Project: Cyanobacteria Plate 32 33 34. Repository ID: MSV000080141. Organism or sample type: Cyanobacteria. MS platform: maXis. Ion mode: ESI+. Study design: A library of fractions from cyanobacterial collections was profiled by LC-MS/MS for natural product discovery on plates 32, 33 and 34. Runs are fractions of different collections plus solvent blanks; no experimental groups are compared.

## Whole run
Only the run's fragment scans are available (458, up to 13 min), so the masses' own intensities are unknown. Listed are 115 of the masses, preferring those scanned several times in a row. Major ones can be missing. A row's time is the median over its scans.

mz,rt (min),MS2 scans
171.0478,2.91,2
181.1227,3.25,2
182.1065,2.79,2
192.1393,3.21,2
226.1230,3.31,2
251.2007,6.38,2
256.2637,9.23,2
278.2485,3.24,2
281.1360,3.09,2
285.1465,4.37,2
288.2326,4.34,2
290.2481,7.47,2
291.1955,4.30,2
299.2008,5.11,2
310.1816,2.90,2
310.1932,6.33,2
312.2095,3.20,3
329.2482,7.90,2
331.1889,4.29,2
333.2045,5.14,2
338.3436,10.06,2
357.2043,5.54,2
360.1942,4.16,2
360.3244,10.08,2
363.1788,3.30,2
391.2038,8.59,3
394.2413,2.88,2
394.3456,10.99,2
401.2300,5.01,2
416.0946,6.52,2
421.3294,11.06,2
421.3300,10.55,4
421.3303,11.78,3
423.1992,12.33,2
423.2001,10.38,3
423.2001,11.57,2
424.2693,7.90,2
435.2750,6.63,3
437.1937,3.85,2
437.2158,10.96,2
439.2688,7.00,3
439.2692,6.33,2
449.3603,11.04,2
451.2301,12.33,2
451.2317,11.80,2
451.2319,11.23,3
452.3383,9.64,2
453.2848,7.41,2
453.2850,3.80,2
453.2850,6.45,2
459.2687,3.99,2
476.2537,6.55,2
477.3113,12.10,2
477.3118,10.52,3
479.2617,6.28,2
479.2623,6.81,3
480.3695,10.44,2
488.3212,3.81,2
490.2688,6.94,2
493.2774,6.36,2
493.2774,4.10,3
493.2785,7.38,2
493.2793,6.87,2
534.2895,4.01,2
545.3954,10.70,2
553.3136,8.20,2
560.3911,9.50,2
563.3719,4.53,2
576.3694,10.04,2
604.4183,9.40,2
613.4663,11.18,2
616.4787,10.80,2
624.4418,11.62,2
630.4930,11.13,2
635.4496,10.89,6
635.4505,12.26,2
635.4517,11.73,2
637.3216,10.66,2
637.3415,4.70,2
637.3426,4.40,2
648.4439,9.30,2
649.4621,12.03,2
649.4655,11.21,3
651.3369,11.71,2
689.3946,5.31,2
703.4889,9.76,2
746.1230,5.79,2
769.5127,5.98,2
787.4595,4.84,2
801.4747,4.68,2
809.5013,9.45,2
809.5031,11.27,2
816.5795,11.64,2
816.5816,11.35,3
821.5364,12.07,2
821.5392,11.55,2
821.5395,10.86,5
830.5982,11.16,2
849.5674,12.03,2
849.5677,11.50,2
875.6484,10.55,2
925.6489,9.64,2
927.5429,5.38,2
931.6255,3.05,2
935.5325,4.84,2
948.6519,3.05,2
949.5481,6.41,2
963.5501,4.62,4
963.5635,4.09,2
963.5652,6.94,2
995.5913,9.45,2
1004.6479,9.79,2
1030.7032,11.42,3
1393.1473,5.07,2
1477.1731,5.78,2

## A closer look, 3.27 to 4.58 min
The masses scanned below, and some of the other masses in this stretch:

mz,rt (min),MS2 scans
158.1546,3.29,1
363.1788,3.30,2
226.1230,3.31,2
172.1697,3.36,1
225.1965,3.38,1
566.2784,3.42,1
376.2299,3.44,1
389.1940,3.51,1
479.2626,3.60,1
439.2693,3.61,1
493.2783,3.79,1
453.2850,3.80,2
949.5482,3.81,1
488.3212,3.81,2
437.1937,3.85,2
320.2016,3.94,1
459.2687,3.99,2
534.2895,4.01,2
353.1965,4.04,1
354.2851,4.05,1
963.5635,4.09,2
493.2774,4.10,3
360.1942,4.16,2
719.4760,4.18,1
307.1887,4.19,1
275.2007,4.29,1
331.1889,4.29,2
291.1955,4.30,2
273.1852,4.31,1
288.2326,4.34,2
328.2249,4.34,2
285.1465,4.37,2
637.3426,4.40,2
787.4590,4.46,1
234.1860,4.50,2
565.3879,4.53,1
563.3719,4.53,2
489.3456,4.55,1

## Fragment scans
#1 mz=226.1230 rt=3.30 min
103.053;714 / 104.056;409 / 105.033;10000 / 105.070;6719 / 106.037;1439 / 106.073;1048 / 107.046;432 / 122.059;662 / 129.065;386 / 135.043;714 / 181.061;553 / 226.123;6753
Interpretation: Composition C15H16NO+; not identified further. Confidence 1.00. Likely class: Benzene and substituted derivatives.
Peaks:
  226.123: C15H16NO+ precursor
  122.059: C7H8NO+
  105.070: C8H9+
  105.033: C7H5O+
  103.053: C8H7+

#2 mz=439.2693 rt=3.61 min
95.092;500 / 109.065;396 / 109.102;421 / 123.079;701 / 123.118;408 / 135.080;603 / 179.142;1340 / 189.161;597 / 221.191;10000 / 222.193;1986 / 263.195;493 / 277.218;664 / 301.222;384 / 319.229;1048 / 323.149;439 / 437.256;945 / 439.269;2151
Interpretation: Ion formula probably C24H39O7+. Confidence 0.64.
Peaks:
  439.269: C24H39O7+ precursor
  323.149: C17H23O6+
  319.229: C20H31O3+
  277.218: C18H29O2+
  221.191: C15H25O+
  179.142: C12H19O+
  135.080: C9H11O+

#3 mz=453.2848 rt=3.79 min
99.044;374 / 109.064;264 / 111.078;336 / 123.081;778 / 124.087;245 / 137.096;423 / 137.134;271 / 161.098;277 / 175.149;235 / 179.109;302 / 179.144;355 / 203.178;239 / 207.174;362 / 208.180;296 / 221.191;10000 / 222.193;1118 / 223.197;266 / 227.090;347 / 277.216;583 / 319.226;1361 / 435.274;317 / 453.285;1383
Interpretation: Ion formula probably C25H41O7+. Confidence 0.51.
Peaks:
  453.285: C25H41O7+ precursor
  319.226: C20H31O3+
  277.216: C18H29O2+
  221.191: C15H25O+
  137.096: C9H13O+
  123.081: C8H11O+

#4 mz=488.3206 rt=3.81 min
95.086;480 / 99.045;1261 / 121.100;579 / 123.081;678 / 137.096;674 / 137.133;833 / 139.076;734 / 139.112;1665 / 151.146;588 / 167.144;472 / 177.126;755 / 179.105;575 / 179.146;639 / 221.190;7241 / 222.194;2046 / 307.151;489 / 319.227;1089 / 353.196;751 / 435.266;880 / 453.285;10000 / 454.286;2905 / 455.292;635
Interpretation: Ion formula probably C25H46NO8+. Another ion of the same compound would help confirm this. Confidence 0.68.
Peaks:
  453.285: C25H41O7+ (H2O + NH3 lost)
  221.190: C15H25O+
  167.144: C11H19O+
  139.112: C9H15O+
  137.133: C10H17+
  137.096: C9H13O+
  123.081: C8H11O+
  121.100: C9H13+
  99.045: C5H7O2+
  95.086: C7H11+

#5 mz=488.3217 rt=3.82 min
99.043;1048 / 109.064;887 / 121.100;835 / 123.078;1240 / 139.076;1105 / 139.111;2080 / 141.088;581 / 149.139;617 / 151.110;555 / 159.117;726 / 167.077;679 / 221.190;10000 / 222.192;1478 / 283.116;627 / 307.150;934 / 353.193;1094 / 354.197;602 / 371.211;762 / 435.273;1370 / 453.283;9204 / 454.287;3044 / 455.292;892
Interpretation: Ion formula probably C25H46NO8+. Another ion of the same compound would help confirm this. Confidence 0.72.
Peaks:
  453.283: C25H41O7+ (H2O + NH3 lost)
  435.273: C25H39O6+ (2 H2O + NH3 lost)
  221.190: C15H25O+
  159.117: C12H15+
  139.111: C9H15O+
  139.076: C8H11O2+
  121.100: C9H13+
  109.064: C7H9O+
  99.043: C5H7O2+

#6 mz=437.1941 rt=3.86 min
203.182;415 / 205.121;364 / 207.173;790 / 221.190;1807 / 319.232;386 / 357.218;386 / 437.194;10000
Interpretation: Ion formula probably C24H30NaO6+. A better scan would help confirm this. Confidence 0.81.
Peaks:
  437.194: C24H30NaO6+ precursor
  221.190: C15H25O+
  205.121: C11H18NaO2+

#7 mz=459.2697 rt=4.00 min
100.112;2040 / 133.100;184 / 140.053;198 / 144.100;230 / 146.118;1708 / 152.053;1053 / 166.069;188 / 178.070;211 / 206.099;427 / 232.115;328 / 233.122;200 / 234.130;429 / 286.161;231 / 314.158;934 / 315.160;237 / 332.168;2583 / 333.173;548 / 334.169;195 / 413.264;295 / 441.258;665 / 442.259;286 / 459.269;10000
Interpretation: Ion formula probably C26H39N2O3S+. Confidence 0.77.
Peaks:
  459.269: C26H39N2O3S+ precursor
  441.258: C26H37N2O2S+ (H2O lost)
  413.264: C25H37N2OS+ (CH2O2 lost)
  332.168: C19H26NO2S+
  314.158: C19H24NOS+
  286.161: C18H24NS+
  234.130: C14H20NS+
  232.115: C14H18NS+
  206.099: C12H16NS+
  166.069: C9H12NS+
  152.053: C8H10NS+
  146.118: C7H16NO2+
  140.053: C7H10NS+
  133.100: C10H13+
  100.112: C6H14N+

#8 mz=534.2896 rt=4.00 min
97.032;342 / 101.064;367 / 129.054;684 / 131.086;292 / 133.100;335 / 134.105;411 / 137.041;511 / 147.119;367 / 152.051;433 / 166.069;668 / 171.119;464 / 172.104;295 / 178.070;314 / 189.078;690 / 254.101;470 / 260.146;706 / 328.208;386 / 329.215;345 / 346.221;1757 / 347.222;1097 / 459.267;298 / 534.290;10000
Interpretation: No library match. No confident formula. Fragments with one fitting formula: 133.100 C10H13+, 131.086 C10H11+.

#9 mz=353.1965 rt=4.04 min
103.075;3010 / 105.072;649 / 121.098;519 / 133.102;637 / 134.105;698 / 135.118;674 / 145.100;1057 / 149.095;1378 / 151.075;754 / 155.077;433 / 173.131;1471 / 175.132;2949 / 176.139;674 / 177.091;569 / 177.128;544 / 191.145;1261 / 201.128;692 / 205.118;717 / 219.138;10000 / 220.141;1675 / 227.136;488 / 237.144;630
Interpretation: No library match. No confident formula. Losses from the precursor: C6H10O5 to 191.145. Fragments with one fitting formula: 133.102 C10H13+.

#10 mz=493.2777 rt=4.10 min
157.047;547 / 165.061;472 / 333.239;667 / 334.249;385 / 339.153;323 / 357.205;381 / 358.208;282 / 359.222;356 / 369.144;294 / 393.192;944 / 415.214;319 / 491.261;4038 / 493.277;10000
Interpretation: Ion C25H42NaO8+, likely [M+Na]+ of C25H42O8; structure open.

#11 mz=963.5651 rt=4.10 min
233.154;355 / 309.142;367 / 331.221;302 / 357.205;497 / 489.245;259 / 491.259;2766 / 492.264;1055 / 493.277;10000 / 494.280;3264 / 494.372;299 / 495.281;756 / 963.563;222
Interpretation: Comes out with scan 10, and the two masses fit one molecule, C25H42O8, as [M+Na]+ there and [2M+Na]+ here. That would make the ion C50H84NaO16+.

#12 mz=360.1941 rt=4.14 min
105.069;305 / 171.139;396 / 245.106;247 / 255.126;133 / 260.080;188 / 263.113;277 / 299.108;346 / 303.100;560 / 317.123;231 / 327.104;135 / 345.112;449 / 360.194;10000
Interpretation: Composition C22H27NNaO2+; not identified further. Another ion of the same compound would help confirm this.

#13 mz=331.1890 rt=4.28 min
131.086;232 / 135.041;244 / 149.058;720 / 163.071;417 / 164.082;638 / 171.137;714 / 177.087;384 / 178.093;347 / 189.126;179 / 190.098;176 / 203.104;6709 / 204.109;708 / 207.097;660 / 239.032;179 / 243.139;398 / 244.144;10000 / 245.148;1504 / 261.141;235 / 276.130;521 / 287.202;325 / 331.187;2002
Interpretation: Ion C18H28NaO4+, likely [M+Na]+ of C18H28O4; structure open. Confidence 0.74.
Peaks:
  331.187: C18H28NaO4+ precursor
  244.144: C14H21NaO2+•
  203.104: C11H16NaO2+
  171.137: C10H19O2+
  149.058: C7H10NaO2+

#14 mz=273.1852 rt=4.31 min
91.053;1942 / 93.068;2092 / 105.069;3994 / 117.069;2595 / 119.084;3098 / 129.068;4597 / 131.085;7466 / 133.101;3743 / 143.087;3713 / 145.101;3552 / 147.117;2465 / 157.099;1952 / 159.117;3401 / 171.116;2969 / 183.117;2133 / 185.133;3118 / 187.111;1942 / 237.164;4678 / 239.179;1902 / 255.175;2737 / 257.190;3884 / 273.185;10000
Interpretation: Composition C18H25O2+; not identified further. Confidence 1.00.
Peaks:
  273.185: C18H25O2+ precursor
  255.175: C18H23O+ (H2O lost)
  237.164: C18H21+ (2 H2O lost)
  187.111: C13H15O+ (C5H10O lost)
  185.133: C14H17+ (C4H8O2 lost)
  183.117: C14H15+ (C4H10O2 lost)
  171.116: C13H15+
  159.117: C12H15+
  147.117: C11H15+
  145.101: C11H13+
  133.101: C10H13+
  131.085: C10H11+
  119.084: C9H11+
  105.069: C8H9+

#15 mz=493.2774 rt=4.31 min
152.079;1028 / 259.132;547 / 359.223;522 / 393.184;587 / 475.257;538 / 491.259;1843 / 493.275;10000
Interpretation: Ion C25H42NaO8+, likely [M+Na]+ of C25H42O8; structure open.

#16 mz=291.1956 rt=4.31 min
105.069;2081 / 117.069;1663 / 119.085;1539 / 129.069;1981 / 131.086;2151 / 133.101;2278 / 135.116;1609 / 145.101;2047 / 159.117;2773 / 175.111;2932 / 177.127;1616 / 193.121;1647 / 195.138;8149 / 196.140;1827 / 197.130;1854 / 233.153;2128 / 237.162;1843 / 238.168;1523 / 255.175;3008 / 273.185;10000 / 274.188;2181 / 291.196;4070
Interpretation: Tentatively Ecklonialactone A, CCC1OC(=O)CCCCC=CCC=CC2C1CC1OC12 (C18H26O3, [M+H]+). Confidence 0.51.
Peaks:
  291.196: C18H27O3+ precursor
  273.185: C18H25O2+ (H2O lost)
  255.175: C18H23O+ (2 H2O lost)
  237.162: C18H21+ (3 H2O lost)
  233.153: C15H21O2+ (C3H6O lost)
  195.138: C12H19O2+ (C6H8O lost)
  193.121: C12H17O2+ (C6H10O lost)
  177.127: C12H17O+
  175.111: C12H15O+
  159.117: C12H15+
  145.101: C11H13+
  135.116: C10H15+
  133.101: C10H13+
  131.086: C10H11+
  129.069: C10H9+
  119.085: C9H11+
  117.069: C9H9+
  105.069: C8H9+
Ranked candidates for C18H26O3 [M+H]+:
  Ecklonialactone A, CCC1OC(=O)CCCCC=CCC=CC2C1CC1OC12 (0.51)
  CCC1OC2C3CC1C2C=CCC=CCCCCC(=O)O3 (0.10)
  CCC1OC2CC3OC(=O)CCCCC=CCC=CC2C31 (0.04)
  other (0.35)

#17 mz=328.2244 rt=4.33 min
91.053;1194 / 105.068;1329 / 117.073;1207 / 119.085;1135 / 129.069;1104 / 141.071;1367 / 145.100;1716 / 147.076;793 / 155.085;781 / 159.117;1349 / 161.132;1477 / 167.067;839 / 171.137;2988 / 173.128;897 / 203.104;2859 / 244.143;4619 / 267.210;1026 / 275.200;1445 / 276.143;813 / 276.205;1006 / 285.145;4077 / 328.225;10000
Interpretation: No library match. No confident formula. Fragments with one fitting formula: 161.132 C12H17+, 159.117 C12H15+, 155.085 C12H11+, 147.076 C5H11N2O3+.

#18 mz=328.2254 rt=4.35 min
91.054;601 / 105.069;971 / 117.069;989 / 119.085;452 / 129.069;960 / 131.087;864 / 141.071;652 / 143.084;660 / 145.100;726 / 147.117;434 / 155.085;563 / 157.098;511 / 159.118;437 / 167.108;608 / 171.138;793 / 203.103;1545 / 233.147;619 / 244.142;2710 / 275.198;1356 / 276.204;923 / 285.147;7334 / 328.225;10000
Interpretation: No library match. No confident formula. Fragments with one fitting formula: 155.085 C12H11+, 147.117 C11H15+, 119.085 C9H11+, 117.069 C9H9+, 91.054 C7H7+.

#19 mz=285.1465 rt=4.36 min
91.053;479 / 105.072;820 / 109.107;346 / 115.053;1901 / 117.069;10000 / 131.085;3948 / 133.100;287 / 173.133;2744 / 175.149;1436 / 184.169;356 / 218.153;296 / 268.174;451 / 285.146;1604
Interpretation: Ion formula probably C16H22NaO3+. Confidence 0.65.
Peaks:
  285.146: C16H22NaO3+ precursor
  175.149: C13H19+
  173.133: C13H17+
  131.085: C10H11+
  117.069: C9H9+
  91.053: C7H7+

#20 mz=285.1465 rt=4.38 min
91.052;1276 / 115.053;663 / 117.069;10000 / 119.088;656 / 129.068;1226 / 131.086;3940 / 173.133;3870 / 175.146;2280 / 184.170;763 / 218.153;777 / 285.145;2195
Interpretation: Ion formula probably C16H22NaO3+. Confidence 0.65.
Peaks:
  285.145: C16H22NaO3+ precursor
  173.133: C13H17+
  131.086: C10H11+
  117.069: C9H9+
  115.053: C9H7+

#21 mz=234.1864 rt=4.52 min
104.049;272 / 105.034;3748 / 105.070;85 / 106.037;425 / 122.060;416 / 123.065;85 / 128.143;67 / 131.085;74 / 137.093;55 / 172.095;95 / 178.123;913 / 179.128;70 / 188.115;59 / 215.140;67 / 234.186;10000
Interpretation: Tentatively N,N-dibutylbenzamide, CCCCN(CCCC)C(=O)c1ccccc1 (C15H23NO, [M+H]+). Confidence 0.51.
Peaks:
  234.186: C15H24NO+ precursor
  178.123: C11H16NO+ (C4H8 lost)
  122.060: C7H8NO+
  105.034: C7H5O+
  104.049: C7H6N+
Ranked candidates for C15H23NO [M+H]+:
  N,N-dibutylbenzamide, CCCCN(CCCC)C(=O)c1ccccc1 (0.51)
  other (0.49)

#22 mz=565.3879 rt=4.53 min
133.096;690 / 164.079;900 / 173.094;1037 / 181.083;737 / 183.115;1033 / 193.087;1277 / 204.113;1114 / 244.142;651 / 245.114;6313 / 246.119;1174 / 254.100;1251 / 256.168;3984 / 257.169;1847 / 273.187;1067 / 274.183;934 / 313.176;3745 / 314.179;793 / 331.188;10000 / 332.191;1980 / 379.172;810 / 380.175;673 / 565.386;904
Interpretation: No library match. No confident formula. Fragments with one fitting formula: 133.096 C5H13N2O2+.

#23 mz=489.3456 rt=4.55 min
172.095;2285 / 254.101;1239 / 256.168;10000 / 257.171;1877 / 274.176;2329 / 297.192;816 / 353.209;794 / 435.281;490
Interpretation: Elutes with scan 21, and together they fit one molecule, C15H23NO, as [M+H]+ there and [2M+Na]+ here. The ion is then C30H46N2NaO2+.
Peaks:
  297.192: C17H26N2NaO+
  274.176: C15H25NNaO2+
  254.101: C13H15N2NaO2+•

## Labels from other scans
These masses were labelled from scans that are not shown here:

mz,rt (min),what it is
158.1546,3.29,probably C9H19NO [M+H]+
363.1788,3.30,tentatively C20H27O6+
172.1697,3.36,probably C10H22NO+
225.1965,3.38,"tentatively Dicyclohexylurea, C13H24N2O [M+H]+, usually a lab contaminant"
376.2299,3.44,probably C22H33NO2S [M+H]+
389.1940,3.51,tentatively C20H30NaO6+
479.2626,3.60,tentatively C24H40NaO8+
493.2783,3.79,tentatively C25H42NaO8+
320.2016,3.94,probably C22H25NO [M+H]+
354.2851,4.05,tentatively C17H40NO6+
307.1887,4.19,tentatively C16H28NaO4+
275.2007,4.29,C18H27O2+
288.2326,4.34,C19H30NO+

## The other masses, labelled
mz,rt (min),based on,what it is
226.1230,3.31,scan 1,C15H16NO+
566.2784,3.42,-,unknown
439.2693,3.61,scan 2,tentatively C24H39O7+
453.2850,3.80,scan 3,tentatively C25H41O7+
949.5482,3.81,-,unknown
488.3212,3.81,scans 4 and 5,tentatively C25H46NO8+
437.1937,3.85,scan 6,tentatively C24H30NaO6+
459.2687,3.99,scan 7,tentatively C26H39N2O3S+
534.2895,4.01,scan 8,unknown
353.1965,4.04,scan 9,unknown
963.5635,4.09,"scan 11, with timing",probably [2M+Na]+ of the molecule that gives 493.2774 (C25H42O8)
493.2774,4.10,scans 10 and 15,probably C25H42O8 [M+Na]+
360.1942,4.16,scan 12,probably C22H27NNaO2+
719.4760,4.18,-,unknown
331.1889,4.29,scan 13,probably C18H28O4 [M+Na]+
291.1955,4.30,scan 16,"tentatively Ecklonialactone A, C18H26O3 [M+H]+"
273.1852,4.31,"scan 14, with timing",probably [M+H-H2O]+ of the molecule that gives 291.1955 (tentatively Ecklonialactone A)
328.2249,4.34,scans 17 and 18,unknown
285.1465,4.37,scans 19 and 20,tentatively C16H22NaO3+
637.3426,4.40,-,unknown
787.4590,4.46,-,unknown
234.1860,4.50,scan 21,"tentatively N,N-dibutylbenzamide, C15H23NO [M+H]+, usually a lab contaminant"
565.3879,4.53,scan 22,unknown
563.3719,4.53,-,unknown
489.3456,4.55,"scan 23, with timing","probably [2M+Na]+ of the molecule that gives 234.1860 (tentatively N,N-dibutylbenzamide), usually a lab contaminant"

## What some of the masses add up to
- At 4.10 min, 2 masses probably come from one molecule, C25H42O8: 493.2774 [M+Na]+ and 963.5635 [2M+Na]+.
- At 4.30 min, 2 masses probably come from one molecule, tentatively Ecklonialactone A (C18H26O3): 291.1955 [M+H]+ and 273.1852 [M+H-H2O]+.
- At 4.50 min, 2 masses probably come from one molecule, tentatively N,N-dibutylbenzamide (C15H23NO), usually a lab contaminant: 234.1860 [M+H]+ and 489.3456 [2M+Na]+.